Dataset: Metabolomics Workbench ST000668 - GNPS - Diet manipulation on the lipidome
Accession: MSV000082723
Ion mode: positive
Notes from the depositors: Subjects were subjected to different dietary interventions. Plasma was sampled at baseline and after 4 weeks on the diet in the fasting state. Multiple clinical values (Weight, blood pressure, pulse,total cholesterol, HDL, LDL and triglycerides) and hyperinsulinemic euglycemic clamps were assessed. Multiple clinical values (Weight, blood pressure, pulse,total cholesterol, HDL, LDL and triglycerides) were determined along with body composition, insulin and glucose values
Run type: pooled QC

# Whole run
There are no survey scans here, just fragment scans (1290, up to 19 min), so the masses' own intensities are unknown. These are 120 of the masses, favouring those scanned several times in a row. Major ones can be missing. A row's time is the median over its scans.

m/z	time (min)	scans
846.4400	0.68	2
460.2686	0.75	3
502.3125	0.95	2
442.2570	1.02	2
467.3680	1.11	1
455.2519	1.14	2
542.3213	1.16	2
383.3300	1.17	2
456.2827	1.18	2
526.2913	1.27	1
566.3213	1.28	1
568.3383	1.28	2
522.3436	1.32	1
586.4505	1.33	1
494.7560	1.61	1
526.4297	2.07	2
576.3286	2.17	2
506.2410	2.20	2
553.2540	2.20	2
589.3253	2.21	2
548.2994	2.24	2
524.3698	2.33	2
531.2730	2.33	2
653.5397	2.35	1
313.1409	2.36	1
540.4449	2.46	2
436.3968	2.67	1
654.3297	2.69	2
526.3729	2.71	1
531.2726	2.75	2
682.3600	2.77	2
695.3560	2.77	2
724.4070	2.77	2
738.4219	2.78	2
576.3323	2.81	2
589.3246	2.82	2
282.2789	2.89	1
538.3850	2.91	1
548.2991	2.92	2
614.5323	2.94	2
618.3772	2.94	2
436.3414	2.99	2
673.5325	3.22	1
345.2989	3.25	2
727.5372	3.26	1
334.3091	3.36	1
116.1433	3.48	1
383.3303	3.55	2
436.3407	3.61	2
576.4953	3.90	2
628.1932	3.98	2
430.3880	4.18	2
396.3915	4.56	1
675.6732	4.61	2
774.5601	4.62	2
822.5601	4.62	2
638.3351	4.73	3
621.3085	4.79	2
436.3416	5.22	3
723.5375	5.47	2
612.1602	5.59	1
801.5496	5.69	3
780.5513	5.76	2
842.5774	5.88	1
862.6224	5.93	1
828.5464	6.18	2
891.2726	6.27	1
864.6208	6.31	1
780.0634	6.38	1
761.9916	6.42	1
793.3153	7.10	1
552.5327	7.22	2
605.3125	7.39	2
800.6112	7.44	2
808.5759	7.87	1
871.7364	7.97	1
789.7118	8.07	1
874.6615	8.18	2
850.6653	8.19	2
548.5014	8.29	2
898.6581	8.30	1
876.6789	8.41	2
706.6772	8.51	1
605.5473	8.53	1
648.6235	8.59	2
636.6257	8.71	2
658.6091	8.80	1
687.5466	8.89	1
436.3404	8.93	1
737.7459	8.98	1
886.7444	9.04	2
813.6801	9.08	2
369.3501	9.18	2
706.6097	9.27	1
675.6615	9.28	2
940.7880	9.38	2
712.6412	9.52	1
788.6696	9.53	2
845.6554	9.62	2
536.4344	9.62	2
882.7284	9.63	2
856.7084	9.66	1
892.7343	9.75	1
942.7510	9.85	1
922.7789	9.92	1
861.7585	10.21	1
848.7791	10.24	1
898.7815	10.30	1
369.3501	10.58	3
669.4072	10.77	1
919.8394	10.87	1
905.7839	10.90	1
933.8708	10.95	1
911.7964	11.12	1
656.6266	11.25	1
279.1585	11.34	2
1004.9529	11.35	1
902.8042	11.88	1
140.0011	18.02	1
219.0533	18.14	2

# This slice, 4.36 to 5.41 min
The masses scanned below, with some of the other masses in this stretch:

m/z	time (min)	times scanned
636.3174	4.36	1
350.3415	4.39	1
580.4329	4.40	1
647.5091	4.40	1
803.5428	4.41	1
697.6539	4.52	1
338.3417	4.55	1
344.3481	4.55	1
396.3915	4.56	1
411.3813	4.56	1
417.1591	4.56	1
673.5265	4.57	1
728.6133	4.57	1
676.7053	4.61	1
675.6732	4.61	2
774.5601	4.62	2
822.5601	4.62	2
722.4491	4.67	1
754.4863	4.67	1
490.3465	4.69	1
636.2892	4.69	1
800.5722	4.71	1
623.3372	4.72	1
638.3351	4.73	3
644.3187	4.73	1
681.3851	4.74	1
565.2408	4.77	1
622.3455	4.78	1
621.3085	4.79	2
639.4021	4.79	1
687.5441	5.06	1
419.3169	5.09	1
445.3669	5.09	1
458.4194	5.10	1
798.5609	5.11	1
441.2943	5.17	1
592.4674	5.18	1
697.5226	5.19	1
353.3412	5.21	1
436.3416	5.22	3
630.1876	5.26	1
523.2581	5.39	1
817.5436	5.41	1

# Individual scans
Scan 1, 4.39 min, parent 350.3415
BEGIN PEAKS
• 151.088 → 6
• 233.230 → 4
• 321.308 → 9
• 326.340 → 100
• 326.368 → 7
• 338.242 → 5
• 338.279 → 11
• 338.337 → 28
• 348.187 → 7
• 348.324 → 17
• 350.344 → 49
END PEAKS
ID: Ranked ion formulas (unconfirmed): C23H44NO+ 0.50. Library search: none.

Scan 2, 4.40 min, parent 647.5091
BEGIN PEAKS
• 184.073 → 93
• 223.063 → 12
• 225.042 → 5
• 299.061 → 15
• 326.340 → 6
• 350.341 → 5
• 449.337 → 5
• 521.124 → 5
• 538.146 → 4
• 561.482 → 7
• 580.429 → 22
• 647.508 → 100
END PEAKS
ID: Fragments are those of a sphingomyelin. Mass fits SM 30:1;O2, C35H71N2O6P, as [M+H]+.
Peak assignments:
m/z 184.073 C5H15NO4P+
m/z 326.340 C21H44NO+
m/z 350.341 C23H44NO+
m/z 449.337 C24H50O5P+
m/z 647.508 C35H72N2O6P+ precursor

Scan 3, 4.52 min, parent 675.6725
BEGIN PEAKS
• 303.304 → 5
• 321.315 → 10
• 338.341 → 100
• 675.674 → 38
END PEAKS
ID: Ion formula C44H87N2O2+; adduct and structure open.
Peak assignments:
m/z 303.304 C22H39+
m/z 321.315 C22H41O+
m/z 338.341 C22H44NO+
m/z 675.674 C44H87N2O2+ precursor

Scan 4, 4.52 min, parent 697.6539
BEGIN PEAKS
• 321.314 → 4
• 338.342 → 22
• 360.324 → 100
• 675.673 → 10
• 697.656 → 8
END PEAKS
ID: Ion formula C44H86N2NaO2+; adduct and structure open.
Peak assignments:
m/z 338.342 C22H44NO+
m/z 697.656 C44H86N2NaO2+ precursor

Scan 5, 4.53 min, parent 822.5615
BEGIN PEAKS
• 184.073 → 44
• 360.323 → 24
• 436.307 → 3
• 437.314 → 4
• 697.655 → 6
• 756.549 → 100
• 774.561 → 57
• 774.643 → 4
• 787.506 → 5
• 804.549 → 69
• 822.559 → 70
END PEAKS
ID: Likely the lipid PC 38:6;O (C46H80NO9P, [M+H]+).
Peak assignments:
m/z 184.073 C5H15NO4P+
m/z 437.314 C26H46O3P+
m/z 756.549 C42H79NO8P+ (loss of C4H2O)
m/z 804.549 C46H79NO8P+ (loss of H2O)
m/z 822.559 C46H81NO9P+ precursor

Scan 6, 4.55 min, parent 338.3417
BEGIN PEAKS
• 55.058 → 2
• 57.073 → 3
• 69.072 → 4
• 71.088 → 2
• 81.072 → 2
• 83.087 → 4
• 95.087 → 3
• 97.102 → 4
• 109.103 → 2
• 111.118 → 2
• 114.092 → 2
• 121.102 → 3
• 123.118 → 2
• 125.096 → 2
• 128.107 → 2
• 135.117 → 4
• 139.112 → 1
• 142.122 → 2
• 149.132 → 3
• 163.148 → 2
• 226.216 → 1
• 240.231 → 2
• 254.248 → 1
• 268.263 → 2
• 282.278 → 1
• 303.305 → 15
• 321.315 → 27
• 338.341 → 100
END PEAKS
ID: Ion formula C22H44NO+; adduct and structure open. Likely class: Fatty Acyls.
Peak assignments:
m/z 111.118 C8H15+
m/z 114.092 C6H12NO+
m/z 121.102 C9H13+
m/z 123.118 C9H15+
m/z 125.096 C8H13O+
m/z 128.107 C7H14NO+
m/z 135.117 C10H15+
m/z 139.112 C9H15O+
m/z 142.122 C8H16NO+
m/z 149.132 C11H17+
m/z 163.148 C12H19+
m/z 226.216 C14H28NO+
m/z 240.231 C15H30NO+ (loss of C7H14)
m/z 254.248 C16H32NO+ (loss of C6H12)
m/z 268.263 C17H34NO+ (loss of C5H10)
m/z 282.278 C18H36NO+ (loss of C4H8)
m/z 303.305 C22H39+ (loss of H2O + NH3)
m/z 321.315 C22H41O+ (loss of NH3)
m/z 338.341 C22H44NO+ precursor

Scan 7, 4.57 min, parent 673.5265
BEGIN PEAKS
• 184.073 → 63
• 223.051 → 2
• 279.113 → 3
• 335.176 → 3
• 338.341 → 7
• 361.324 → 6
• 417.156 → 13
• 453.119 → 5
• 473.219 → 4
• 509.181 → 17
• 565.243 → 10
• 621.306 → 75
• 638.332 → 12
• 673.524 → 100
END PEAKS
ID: Lipid: SM 32:2;O2 (C37H73N2O6P, [M+H]+).
Peak assignments:
m/z 184.073 C5H15NO4P+
m/z 338.341 C22H44NO+
m/z 673.524 C37H74N2O6P+ precursor

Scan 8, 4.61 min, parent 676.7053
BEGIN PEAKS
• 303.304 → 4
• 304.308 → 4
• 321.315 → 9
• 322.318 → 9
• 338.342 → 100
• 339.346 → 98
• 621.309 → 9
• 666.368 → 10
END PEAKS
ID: Ranked ion formulas (unconfirmed): C44H90N3O+ 0.17. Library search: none.

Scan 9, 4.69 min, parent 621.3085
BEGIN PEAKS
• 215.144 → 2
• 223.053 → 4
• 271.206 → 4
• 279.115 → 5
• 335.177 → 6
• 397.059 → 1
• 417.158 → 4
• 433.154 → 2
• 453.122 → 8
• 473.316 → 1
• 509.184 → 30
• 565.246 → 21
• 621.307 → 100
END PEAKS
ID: Likely formula C33H50O7P2 ([M+H]+, ion C33H51O7P2+). Likely class: Benzene and substituted derivatives.
Peak assignments:
m/z 215.144 C15H19O+
m/z 271.206 C19H27O+
m/z 397.059 C17H19O7P2+
m/z 417.158 C19H31O6P2+
m/z 433.154 C19H31O7P2+
m/z 453.122 C21H27O7P2+
m/z 509.184 C25H35O7P2+
m/z 565.246 C29H43O7P2+ (loss of C4H8)
m/z 621.307 C33H51O7P2+ precursor

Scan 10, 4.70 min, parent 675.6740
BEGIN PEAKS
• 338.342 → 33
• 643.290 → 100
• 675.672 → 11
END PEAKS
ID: Best ion formula, uncertain: C44H87N2O2+. A better scan would help confirm this. Much of the strong signal is not assigned to this ion.

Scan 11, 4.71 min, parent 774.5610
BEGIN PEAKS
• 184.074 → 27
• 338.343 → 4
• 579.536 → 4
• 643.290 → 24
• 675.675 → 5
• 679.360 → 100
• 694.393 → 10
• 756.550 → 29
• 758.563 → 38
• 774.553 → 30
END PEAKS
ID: Best ion formula, uncertain: C42H81NO9P+.

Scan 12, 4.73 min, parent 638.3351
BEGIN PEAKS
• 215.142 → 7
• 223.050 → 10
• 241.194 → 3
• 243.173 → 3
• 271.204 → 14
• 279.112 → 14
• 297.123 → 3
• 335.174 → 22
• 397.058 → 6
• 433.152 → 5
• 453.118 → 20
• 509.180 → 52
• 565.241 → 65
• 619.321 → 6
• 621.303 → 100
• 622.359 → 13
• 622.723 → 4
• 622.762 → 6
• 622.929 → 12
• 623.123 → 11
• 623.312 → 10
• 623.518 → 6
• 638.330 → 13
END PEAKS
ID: Appears at about the same time as scan 9, and the two masses fit one molecule, C33H50O7P2, as [M+H]+ there and [M+NH4]+ here. The ion is then C33H54NO7P2+.

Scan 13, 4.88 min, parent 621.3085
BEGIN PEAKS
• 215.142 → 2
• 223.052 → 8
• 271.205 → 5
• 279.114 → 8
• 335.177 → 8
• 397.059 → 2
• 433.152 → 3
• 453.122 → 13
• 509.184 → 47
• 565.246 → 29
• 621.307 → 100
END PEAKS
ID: Likely formula C33H50O7P2 ([M+H]+, ion C33H51O7P2+). Likely class: Benzene and substituted derivatives.
Peak assignments:
m/z 215.142 C15H19O+
m/z 223.052 C11H12O3P+
m/z 271.205 C19H27O+
m/z 397.059 C17H19O7P2+
m/z 433.152 C19H31O7P2+
m/z 453.122 C21H27O7P2+
m/z 509.184 C25H35O7P2+
m/z 565.246 C29H43O7P2+ (loss of C4H8)
m/z 621.307 C33H51O7P2+ precursor

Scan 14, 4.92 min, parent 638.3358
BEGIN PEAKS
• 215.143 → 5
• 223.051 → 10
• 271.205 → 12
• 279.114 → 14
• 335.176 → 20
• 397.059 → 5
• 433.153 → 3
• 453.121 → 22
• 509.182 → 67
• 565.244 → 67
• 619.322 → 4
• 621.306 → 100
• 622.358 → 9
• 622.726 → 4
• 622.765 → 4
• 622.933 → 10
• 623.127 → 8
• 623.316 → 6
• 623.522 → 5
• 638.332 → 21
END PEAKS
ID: This mass peaks at the same time as that of scan 9, and together they fit one molecule, C33H50O7P2, as [M+H]+ there and [M+NH4]+ here. That would make the ion C33H54NO7P2+.
Peak assignments:
m/z 215.143 C15H19O+
m/z 223.051 C11H12O3P+
m/z 271.205 C19H27O+
m/z 279.114 C15H20O3P+
m/z 397.059 C17H19O7P2+
m/z 453.121 C21H27O7P2+
m/z 509.182 C25H35O7P2+
m/z 565.244 C29H43O7P2+ (loss of C4H11N)
m/z 621.306 C33H51O7P2+ (loss of NH3)
m/z 638.332 C33H54NO7P2+ precursor
Structure candidates for C33H50O7P2 [M+NH4]+, most likely first:
CC(C)(C)c1ccc(OP2OCC3(CO2)COP(=O)(Oc2ccc(C(C)(C)C)cc2C(C)(C)C)OC3)c(C(C)(C)C)c1: 0.39
something else: 0.61

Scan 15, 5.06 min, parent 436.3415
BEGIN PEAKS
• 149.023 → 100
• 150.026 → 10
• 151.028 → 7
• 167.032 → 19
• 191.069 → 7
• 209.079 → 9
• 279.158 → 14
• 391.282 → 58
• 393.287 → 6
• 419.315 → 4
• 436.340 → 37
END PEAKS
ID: Likely formula C26H42O4 ([M+NH4]+, ion C26H46NO4+).
Peak assignments:
m/z 149.023 C8H5O3+
m/z 167.032 C8H7O4+
m/z 191.069 C11H11O3+
m/z 209.079 C11H13O4+
m/z 279.158 C16H23O4+
m/z 391.282 C24H39O4+ (loss of C2H7N)
m/z 419.315 C26H43O4+ (loss of NH3)
m/z 436.340 C26H46NO4+ precursor

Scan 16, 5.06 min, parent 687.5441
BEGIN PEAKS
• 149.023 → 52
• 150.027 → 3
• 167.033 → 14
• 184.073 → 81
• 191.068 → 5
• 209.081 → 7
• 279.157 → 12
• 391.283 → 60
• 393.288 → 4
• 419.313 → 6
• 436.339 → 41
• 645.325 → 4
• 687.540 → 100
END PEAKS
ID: [M+H]+ of SM 33:2;O2, C38H75N2O6P (rule-based lipid annotation).
Peak assignments:
m/z 149.023 C8H5O3+
m/z 184.073 C5H15NO4P+
m/z 687.540 C38H76N2O6P+ precursor

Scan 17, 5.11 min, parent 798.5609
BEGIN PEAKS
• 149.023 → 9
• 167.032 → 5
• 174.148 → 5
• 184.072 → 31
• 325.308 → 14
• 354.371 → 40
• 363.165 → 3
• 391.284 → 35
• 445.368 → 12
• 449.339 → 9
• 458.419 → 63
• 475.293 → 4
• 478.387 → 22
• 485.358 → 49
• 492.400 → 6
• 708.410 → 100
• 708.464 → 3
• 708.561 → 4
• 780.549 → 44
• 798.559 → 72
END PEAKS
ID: Best ion formula, uncertain: C44H81NO9P+.
Peak assignments:
m/z 149.023 C8H5O3+
m/z 167.032 C8H7O4+
m/z 174.148 C9H20NO2+
m/z 184.072 C5H15NO4P+
m/z 325.308 C21H41O2+
m/z 354.371 C23H48NO+
m/z 391.284 C24H39O4+
m/z 445.368 C29H49O3+
m/z 449.339 C24H50O5P+
m/z 458.419 C27H56NO4+
m/z 478.387 C29H52NO4+
m/z 780.549 C44H79NO8P+ (loss of H2O)
m/z 798.559 C44H81NO9P+ precursor

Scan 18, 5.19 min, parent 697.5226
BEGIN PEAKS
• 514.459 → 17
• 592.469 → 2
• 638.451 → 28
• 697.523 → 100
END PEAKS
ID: [M+Na]+ of SM 32:1;O2, C37H75N2O6P.
Peak assignments:
m/z 638.451 C34H66NNaO6P+ (loss of C3H9N)
m/z 697.523 C37H75N2NaO6P+ precursor

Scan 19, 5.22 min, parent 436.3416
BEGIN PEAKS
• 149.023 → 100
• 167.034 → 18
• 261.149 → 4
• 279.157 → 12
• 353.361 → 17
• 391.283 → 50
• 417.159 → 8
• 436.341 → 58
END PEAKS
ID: Likely formula C26H42O4 ([M+NH4]+, ion C26H46NO4+). Likely class: Benzene and substituted derivatives.
Peak assignments:
m/z 149.023 C8H5O3+
m/z 167.034 C8H7O4+
m/z 279.157 C16H23O4+
m/z 391.283 C24H39O4+ (loss of C2H7N)
m/z 436.341 C26H46NO4+ precursor

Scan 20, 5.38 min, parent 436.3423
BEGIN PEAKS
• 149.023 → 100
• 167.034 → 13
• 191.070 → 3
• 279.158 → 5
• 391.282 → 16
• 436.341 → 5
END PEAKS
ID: Likely formula C26H42O4 ([M+NH4]+, ion C26H46NO4+). A better scan would help confirm this.
Peak assignments:
m/z 149.023 C8H5O3+
m/z 167.034 C8H7O4+
m/z 279.158 C16H23O4+
m/z 391.282 C24H39O4+ (loss of C2H7N)
m/z 436.341 C26H46NO4+ precursor

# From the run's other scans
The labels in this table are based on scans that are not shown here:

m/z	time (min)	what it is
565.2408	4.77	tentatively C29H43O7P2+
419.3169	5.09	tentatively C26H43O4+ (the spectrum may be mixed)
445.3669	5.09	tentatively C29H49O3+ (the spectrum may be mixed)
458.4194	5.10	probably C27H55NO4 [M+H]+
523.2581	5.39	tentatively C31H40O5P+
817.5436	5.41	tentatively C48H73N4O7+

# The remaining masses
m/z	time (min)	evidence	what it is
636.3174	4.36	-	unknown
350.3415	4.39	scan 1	unknown
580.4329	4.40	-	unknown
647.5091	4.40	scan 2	SM 30:1;O2, C35H71N2O6P [M+H]+
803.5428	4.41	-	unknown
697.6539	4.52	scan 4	C44H86N2NaO2+
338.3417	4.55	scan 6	C22H44NO+
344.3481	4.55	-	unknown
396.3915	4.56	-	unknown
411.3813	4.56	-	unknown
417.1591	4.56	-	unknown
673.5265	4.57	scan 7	SM 32:2;O2, C37H73N2O6P [M+H]+
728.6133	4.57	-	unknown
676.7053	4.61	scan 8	unknown
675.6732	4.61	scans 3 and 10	C44H87N2O2+
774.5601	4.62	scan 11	tentatively C42H81NO9P+
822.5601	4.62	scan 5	likely PC 38:6;O, C46H80NO9P [M+H]+
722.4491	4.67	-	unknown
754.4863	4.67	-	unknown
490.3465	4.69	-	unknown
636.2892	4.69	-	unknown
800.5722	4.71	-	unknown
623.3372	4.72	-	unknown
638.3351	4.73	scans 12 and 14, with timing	probably [M+NH4]+ of the molecule that gives 621.3085 (C33H50O7P2)
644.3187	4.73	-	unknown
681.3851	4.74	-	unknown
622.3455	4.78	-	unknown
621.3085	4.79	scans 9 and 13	probably C33H50O7P2 [M+H]+
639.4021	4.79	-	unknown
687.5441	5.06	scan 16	SM 33:2;O2, C38H75N2O6P [M+H]+
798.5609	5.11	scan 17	tentatively C44H81NO9P+
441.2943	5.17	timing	probably [M+Na]+ of the molecule that gives 436.3416 (C26H42O4)
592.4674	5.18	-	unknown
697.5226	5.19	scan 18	SM 32:1;O2, C37H75N2O6P [M+Na]+
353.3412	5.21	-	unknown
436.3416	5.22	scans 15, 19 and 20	probably C26H42O4 [M+NH4]+
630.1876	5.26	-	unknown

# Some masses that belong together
- At 4.79 min, 2 masses probably come from one molecule, C33H50O7P2: 621.3085 [M+H]+ and 638.3351 [M+NH4]+.
- At 5.22 min, 2 masses probably come from one molecule, C26H42O4: 436.3416 [M+NH4]+ and 441.2943 [M+Na]+.